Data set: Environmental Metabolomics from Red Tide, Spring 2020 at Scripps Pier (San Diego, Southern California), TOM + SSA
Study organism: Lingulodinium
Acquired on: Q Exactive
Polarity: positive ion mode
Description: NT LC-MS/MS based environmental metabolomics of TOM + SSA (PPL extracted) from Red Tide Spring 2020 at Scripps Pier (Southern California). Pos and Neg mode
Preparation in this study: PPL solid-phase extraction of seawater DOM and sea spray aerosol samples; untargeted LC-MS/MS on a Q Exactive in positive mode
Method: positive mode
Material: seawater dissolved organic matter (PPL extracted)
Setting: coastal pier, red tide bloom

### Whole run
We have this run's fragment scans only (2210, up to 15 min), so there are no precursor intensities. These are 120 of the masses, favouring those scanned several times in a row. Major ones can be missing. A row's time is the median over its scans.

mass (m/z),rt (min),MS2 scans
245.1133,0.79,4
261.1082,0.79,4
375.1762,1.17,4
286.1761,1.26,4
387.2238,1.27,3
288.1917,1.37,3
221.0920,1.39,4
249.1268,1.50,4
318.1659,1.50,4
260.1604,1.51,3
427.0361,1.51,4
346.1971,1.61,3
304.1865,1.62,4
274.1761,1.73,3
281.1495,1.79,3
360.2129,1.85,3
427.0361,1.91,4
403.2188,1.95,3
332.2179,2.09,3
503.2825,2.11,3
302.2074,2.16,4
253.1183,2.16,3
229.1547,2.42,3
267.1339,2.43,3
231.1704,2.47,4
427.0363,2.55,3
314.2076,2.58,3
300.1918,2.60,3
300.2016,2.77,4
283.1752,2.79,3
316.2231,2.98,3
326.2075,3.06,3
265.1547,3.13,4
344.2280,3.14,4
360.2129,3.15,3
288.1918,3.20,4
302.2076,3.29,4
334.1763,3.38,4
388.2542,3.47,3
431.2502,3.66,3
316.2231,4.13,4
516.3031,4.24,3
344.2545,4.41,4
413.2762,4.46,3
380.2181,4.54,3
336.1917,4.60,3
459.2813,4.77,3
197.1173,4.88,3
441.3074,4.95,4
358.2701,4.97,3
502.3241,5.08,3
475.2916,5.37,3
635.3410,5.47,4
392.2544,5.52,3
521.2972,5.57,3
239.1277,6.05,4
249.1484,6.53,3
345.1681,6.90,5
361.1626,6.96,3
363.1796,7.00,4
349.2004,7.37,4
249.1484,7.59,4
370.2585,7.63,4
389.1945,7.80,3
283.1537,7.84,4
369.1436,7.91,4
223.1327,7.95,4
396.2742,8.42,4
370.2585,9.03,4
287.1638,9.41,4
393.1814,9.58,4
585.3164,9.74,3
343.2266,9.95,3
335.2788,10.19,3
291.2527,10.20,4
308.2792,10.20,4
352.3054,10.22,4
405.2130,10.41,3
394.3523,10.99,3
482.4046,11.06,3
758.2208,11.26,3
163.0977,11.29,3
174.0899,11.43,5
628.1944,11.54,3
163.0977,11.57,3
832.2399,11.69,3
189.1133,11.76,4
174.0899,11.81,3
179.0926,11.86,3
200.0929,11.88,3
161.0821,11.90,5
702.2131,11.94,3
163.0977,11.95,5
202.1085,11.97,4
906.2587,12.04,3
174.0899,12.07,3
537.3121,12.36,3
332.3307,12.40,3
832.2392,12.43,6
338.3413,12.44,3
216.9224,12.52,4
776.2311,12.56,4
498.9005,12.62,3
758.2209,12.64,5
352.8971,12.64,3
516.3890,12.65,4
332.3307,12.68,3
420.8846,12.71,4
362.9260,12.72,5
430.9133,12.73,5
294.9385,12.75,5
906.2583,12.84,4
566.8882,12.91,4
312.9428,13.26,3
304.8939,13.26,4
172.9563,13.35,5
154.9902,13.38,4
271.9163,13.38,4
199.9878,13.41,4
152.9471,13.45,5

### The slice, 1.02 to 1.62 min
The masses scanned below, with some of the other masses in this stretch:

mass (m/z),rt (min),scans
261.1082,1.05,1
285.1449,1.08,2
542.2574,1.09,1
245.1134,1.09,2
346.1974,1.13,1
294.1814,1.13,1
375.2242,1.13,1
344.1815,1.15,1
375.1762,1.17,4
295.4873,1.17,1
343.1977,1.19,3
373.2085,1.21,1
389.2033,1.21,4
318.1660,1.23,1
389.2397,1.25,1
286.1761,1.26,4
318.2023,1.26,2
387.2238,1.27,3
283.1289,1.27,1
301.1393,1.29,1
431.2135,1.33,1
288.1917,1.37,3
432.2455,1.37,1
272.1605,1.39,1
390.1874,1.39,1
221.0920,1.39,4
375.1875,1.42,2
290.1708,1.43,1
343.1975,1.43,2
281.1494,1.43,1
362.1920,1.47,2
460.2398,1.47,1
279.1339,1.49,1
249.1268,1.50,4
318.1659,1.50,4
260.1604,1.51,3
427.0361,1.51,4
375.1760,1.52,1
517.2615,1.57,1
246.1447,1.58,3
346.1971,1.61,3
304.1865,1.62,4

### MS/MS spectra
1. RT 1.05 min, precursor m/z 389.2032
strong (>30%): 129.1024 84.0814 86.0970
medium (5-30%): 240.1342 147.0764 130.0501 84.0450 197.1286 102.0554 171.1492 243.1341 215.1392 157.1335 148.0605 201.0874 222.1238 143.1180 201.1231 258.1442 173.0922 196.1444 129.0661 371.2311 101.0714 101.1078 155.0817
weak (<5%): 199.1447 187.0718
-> Tentatively Gln-Leu-Glu, CC(C)CC(NC(=O)C(N)CCC(N)=O)C(=O)NC(CCC(=O)O)C(=O)O or a related isomer (C16H28N4O7, [M+H]+). Confidence 0.52.

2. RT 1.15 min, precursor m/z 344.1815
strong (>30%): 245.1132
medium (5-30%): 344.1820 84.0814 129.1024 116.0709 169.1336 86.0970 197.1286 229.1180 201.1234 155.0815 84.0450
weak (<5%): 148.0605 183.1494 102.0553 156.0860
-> Likely formula C15H25N3O6 ([M+H]+, ion C15H26N3O6+). Confidence 0.97.
Chance of each structure for C15H25N3O6 [M+H]+: Val-Glu-Pro, CC(C)C(N)C(=O)NC(CCC(=O)O)C(=O)N1CCCC1C(=O)O 0.26 | other 0.74

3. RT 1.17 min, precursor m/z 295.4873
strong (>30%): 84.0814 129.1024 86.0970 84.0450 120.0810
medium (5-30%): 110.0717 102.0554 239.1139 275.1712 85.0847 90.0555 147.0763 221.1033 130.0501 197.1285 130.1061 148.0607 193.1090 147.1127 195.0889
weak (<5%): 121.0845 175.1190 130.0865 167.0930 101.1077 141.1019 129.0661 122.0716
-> By mass alone: 90.0555 C3H8NO2+, 86.0970 C5H12N+, 84.0814 C5H10N+, 84.0450 C4H6NO+.

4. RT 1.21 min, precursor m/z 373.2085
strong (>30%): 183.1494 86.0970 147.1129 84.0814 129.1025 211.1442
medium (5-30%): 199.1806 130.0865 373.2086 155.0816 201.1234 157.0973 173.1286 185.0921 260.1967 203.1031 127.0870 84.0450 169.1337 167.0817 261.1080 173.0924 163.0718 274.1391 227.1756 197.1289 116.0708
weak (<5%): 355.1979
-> Likely formula C16H28N4O6 ([M+H]+, ion C16H29N4O6+). Confidence 0.99.

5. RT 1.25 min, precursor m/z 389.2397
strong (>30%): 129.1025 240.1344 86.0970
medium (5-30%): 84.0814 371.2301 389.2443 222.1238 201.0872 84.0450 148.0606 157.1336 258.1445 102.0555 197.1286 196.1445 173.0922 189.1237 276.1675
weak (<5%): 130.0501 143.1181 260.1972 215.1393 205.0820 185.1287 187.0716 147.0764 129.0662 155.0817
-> Likely formula C17H32N4O6 ([M+H]+, ion C17H33N4O6+). Confidence 0.95.
Chance of each structure for C17H32N4O6 [M+H]+: Glu-Lys-Leu, CC(C)CC(NC(=O)C(CCCCN)NC(=O)C(N)CCC(=O)O)C(=O)O 0.15 | Glu-Lys-Ile, CCC(C)C(NC(=O)C(CCCCN)NC(=O)C(N)CCC(=O)O)C(=O)O 0.05 | other 0.80

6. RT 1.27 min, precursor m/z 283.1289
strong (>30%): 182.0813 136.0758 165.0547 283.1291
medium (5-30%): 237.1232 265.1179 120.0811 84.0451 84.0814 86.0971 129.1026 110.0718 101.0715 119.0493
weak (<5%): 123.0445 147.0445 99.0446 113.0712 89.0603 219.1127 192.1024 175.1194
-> Tentatively Thr-Tyr, CC(O)C(N)C(=O)NC(Cc1ccc(O)cc1)C(=O)O or a related isomer (C13H18N2O5, [M+H]+). Confidence 0.66. Likely class: Carboxylic acids and derivatives.

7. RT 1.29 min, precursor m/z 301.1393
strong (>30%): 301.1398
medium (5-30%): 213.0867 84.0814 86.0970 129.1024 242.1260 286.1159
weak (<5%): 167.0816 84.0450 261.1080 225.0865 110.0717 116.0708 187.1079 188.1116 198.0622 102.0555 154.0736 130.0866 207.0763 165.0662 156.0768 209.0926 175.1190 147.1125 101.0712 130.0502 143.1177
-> Tentative composition C13H21N2O6+. Confidence 0.61.

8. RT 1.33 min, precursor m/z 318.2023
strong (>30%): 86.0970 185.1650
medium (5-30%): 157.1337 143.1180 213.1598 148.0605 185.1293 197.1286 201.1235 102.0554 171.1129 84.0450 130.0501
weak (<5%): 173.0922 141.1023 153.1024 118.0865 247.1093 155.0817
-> Likely formula C14H27N3O5 ([M+H]+, ion C14H28N3O5+). Confidence 0.99.

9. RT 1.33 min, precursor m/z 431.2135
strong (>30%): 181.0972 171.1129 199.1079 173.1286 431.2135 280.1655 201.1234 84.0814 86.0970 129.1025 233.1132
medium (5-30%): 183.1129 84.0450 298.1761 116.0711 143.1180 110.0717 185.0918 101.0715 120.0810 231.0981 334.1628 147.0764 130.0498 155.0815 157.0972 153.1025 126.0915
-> Tentative composition C18H31N4O8+. Confidence 0.83.

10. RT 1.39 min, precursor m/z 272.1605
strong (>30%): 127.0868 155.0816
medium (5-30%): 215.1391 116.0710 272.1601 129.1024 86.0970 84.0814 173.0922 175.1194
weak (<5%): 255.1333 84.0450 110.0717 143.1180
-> Ion formula C12H22N3O4+; adduct and structure open. Confidence 1.00. Likely class: Polypeptides.

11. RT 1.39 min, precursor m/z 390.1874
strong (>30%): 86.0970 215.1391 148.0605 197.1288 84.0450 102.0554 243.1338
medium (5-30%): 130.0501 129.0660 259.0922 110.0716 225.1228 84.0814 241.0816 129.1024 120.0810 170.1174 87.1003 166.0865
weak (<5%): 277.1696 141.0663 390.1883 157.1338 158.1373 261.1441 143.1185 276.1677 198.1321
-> Tentatively Leu-Glu-Glu, CC(C)CC(N)C(=O)NC(CCC(=O)O)C(=O)NC(CCC(=O)O)C(=O)O or a related isomer (C16H27N3O8, [M+H]+). Confidence 0.52.
Chance of each structure for C16H27N3O8 [M+H]+: Leu-Glu-Glu, CC(C)CC(N)C(=O)NC(CCC(=O)O)C(=O)NC(CCC(=O)O)C(=O)O 0.40 | Ile-Glu-Glu, CCC(C)C(N)C(=O)NC(CCC(=O)O)C(=O)NC(CCC(=O)O)C(=O)O 0.06 | other 0.54

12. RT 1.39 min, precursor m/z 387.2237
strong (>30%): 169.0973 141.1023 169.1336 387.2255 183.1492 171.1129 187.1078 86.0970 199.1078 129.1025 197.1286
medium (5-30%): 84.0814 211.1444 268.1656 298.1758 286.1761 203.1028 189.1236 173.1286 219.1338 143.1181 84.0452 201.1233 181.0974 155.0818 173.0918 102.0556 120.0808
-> Likely formula C17H30N4O6 ([M+H]+, ion C17H31N4O6+). Confidence 0.97.

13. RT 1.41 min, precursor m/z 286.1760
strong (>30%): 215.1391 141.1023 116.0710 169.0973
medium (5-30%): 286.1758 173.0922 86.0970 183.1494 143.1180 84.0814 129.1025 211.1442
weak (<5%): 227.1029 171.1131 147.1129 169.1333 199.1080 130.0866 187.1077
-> Ion formula C13H24N3O4+; adduct and structure open. Confidence 1.00.

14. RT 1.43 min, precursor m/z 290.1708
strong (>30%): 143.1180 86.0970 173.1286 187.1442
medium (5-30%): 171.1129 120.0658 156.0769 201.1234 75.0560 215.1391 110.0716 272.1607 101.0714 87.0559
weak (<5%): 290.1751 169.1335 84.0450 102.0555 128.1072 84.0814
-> Likely formula C12H23N3O5 ([M+H]+, ion C12H24N3O5+). Confidence 0.99.

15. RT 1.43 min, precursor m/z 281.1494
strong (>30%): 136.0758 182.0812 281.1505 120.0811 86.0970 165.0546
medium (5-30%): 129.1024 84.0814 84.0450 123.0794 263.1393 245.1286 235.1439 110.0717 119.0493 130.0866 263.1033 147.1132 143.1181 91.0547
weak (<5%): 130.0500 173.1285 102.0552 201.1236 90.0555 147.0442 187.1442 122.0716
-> Likely formula C14H20N2O4 ([M+H]+, ion C14H21N2O4+). Confidence 0.84. Likely class: Carboxylic acids and derivatives.
Chance of each structure for C14H20N2O4 [M+H]+: 2-(5-aminopentanoylamino)-3-(4-hydroxyphenyl)propanoic acid, NCCCCC(=O)NC(Cc1ccc(O)cc1)C(=O)O 0.28 | Val-Tyr, CC(C)C(N)C(=O)NC(Cc1ccc(O)cc1)C(=O)O 0.05 | other 0.67

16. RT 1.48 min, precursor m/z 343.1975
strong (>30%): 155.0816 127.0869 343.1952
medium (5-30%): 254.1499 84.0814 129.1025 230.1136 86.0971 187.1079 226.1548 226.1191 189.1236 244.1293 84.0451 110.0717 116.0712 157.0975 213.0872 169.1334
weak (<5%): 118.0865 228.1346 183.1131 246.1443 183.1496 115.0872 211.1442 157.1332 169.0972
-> Likely formula C15H26N4O5 ([M+H]+, ion C15H27N4O5+). Confidence 0.85.

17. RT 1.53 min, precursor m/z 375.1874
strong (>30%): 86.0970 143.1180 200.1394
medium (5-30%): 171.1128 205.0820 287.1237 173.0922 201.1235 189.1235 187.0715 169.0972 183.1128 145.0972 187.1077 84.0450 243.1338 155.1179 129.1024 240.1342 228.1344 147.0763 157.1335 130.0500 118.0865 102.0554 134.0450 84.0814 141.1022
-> Likely formula C15H26N4O7 ([M+H]+, ion C15H27N4O7+). Confidence 0.91. Likely class: Polypeptides.

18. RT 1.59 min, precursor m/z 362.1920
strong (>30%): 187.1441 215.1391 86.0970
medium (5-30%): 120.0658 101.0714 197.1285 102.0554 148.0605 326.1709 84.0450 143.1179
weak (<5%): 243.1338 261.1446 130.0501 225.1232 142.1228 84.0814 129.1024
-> Likely formula C15H27N3O7 ([M+H]+, ion C15H28N3O7+). Confidence 0.97.
Chance of each structure for C15H27N3O7 [M+H]+: Leu-Thr-Glu, CC(C)CC(N)C(=O)NC(C(=O)NC(CCC(=O)O)C(=O)O)C(C)O 0.12 | Ile-Thr-Glu, CCC(C)C(N)C(=O)NC(C(=O)NC(CCC(=O)O)C(=O)O)C(C)O 0.09 | other 0.79

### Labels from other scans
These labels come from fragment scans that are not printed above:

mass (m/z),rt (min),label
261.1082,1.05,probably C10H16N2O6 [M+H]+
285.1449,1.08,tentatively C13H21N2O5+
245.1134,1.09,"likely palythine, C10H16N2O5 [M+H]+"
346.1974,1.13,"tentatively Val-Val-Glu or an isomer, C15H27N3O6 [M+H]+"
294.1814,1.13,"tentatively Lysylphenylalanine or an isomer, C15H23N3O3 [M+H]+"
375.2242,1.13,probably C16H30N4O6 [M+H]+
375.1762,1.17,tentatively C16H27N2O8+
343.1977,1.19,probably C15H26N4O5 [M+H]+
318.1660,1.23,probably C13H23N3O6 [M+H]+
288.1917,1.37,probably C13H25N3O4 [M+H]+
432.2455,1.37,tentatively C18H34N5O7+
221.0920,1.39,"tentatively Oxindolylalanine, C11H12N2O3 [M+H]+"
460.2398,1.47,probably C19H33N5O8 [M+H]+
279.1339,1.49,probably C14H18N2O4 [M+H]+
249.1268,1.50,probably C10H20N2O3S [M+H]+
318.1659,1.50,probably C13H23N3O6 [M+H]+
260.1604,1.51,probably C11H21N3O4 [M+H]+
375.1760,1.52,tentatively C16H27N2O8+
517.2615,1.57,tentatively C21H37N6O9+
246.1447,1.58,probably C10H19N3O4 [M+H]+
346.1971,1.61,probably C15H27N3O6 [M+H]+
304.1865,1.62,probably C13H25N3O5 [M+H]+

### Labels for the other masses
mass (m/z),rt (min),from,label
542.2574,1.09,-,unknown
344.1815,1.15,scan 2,probably C15H25N3O6 [M+H]+
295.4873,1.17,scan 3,unknown
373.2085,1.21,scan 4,probably C16H28N4O6 [M+H]+
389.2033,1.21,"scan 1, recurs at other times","tentatively Gln-Leu-Glu or an isomer, C16H28N4O7 [M+H]+ (perhaps background, or a peak's tail)"
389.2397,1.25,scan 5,probably C17H32N4O6 [M+H]+
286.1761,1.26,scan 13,C13H24N3O4+
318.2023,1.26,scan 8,probably C14H27N3O5 [M+H]+
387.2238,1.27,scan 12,probably C17H30N4O6 [M+H]+
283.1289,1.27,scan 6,"tentatively Thr-Tyr or an isomer, C13H18N2O5 [M+H]+"
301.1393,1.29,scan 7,tentatively C13H21N2O6+
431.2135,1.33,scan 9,tentatively C18H31N4O8+
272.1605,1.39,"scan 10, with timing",probably [M+H-H2O]+ of the molecule that gives 290.1708 (C12H23N3O5)
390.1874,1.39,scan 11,"tentatively Leu-Glu-Glu or an isomer, C16H27N3O8 [M+H]+"
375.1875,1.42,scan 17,probably C15H26N4O7 [M+H]+
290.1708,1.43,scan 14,probably C12H23N3O5 [M+H]+
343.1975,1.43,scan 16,probably C15H26N4O5 [M+H]+
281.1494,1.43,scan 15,probably C14H20N2O4 [M+H]+
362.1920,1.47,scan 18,probably C15H27N3O7 [M+H]+
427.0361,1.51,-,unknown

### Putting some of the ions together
- At 1.43 min, 2 masses probably come from one molecule, C12H23N3O5: 290.1708 [M+H]+ and 272.1605 [M+H-H2O]+.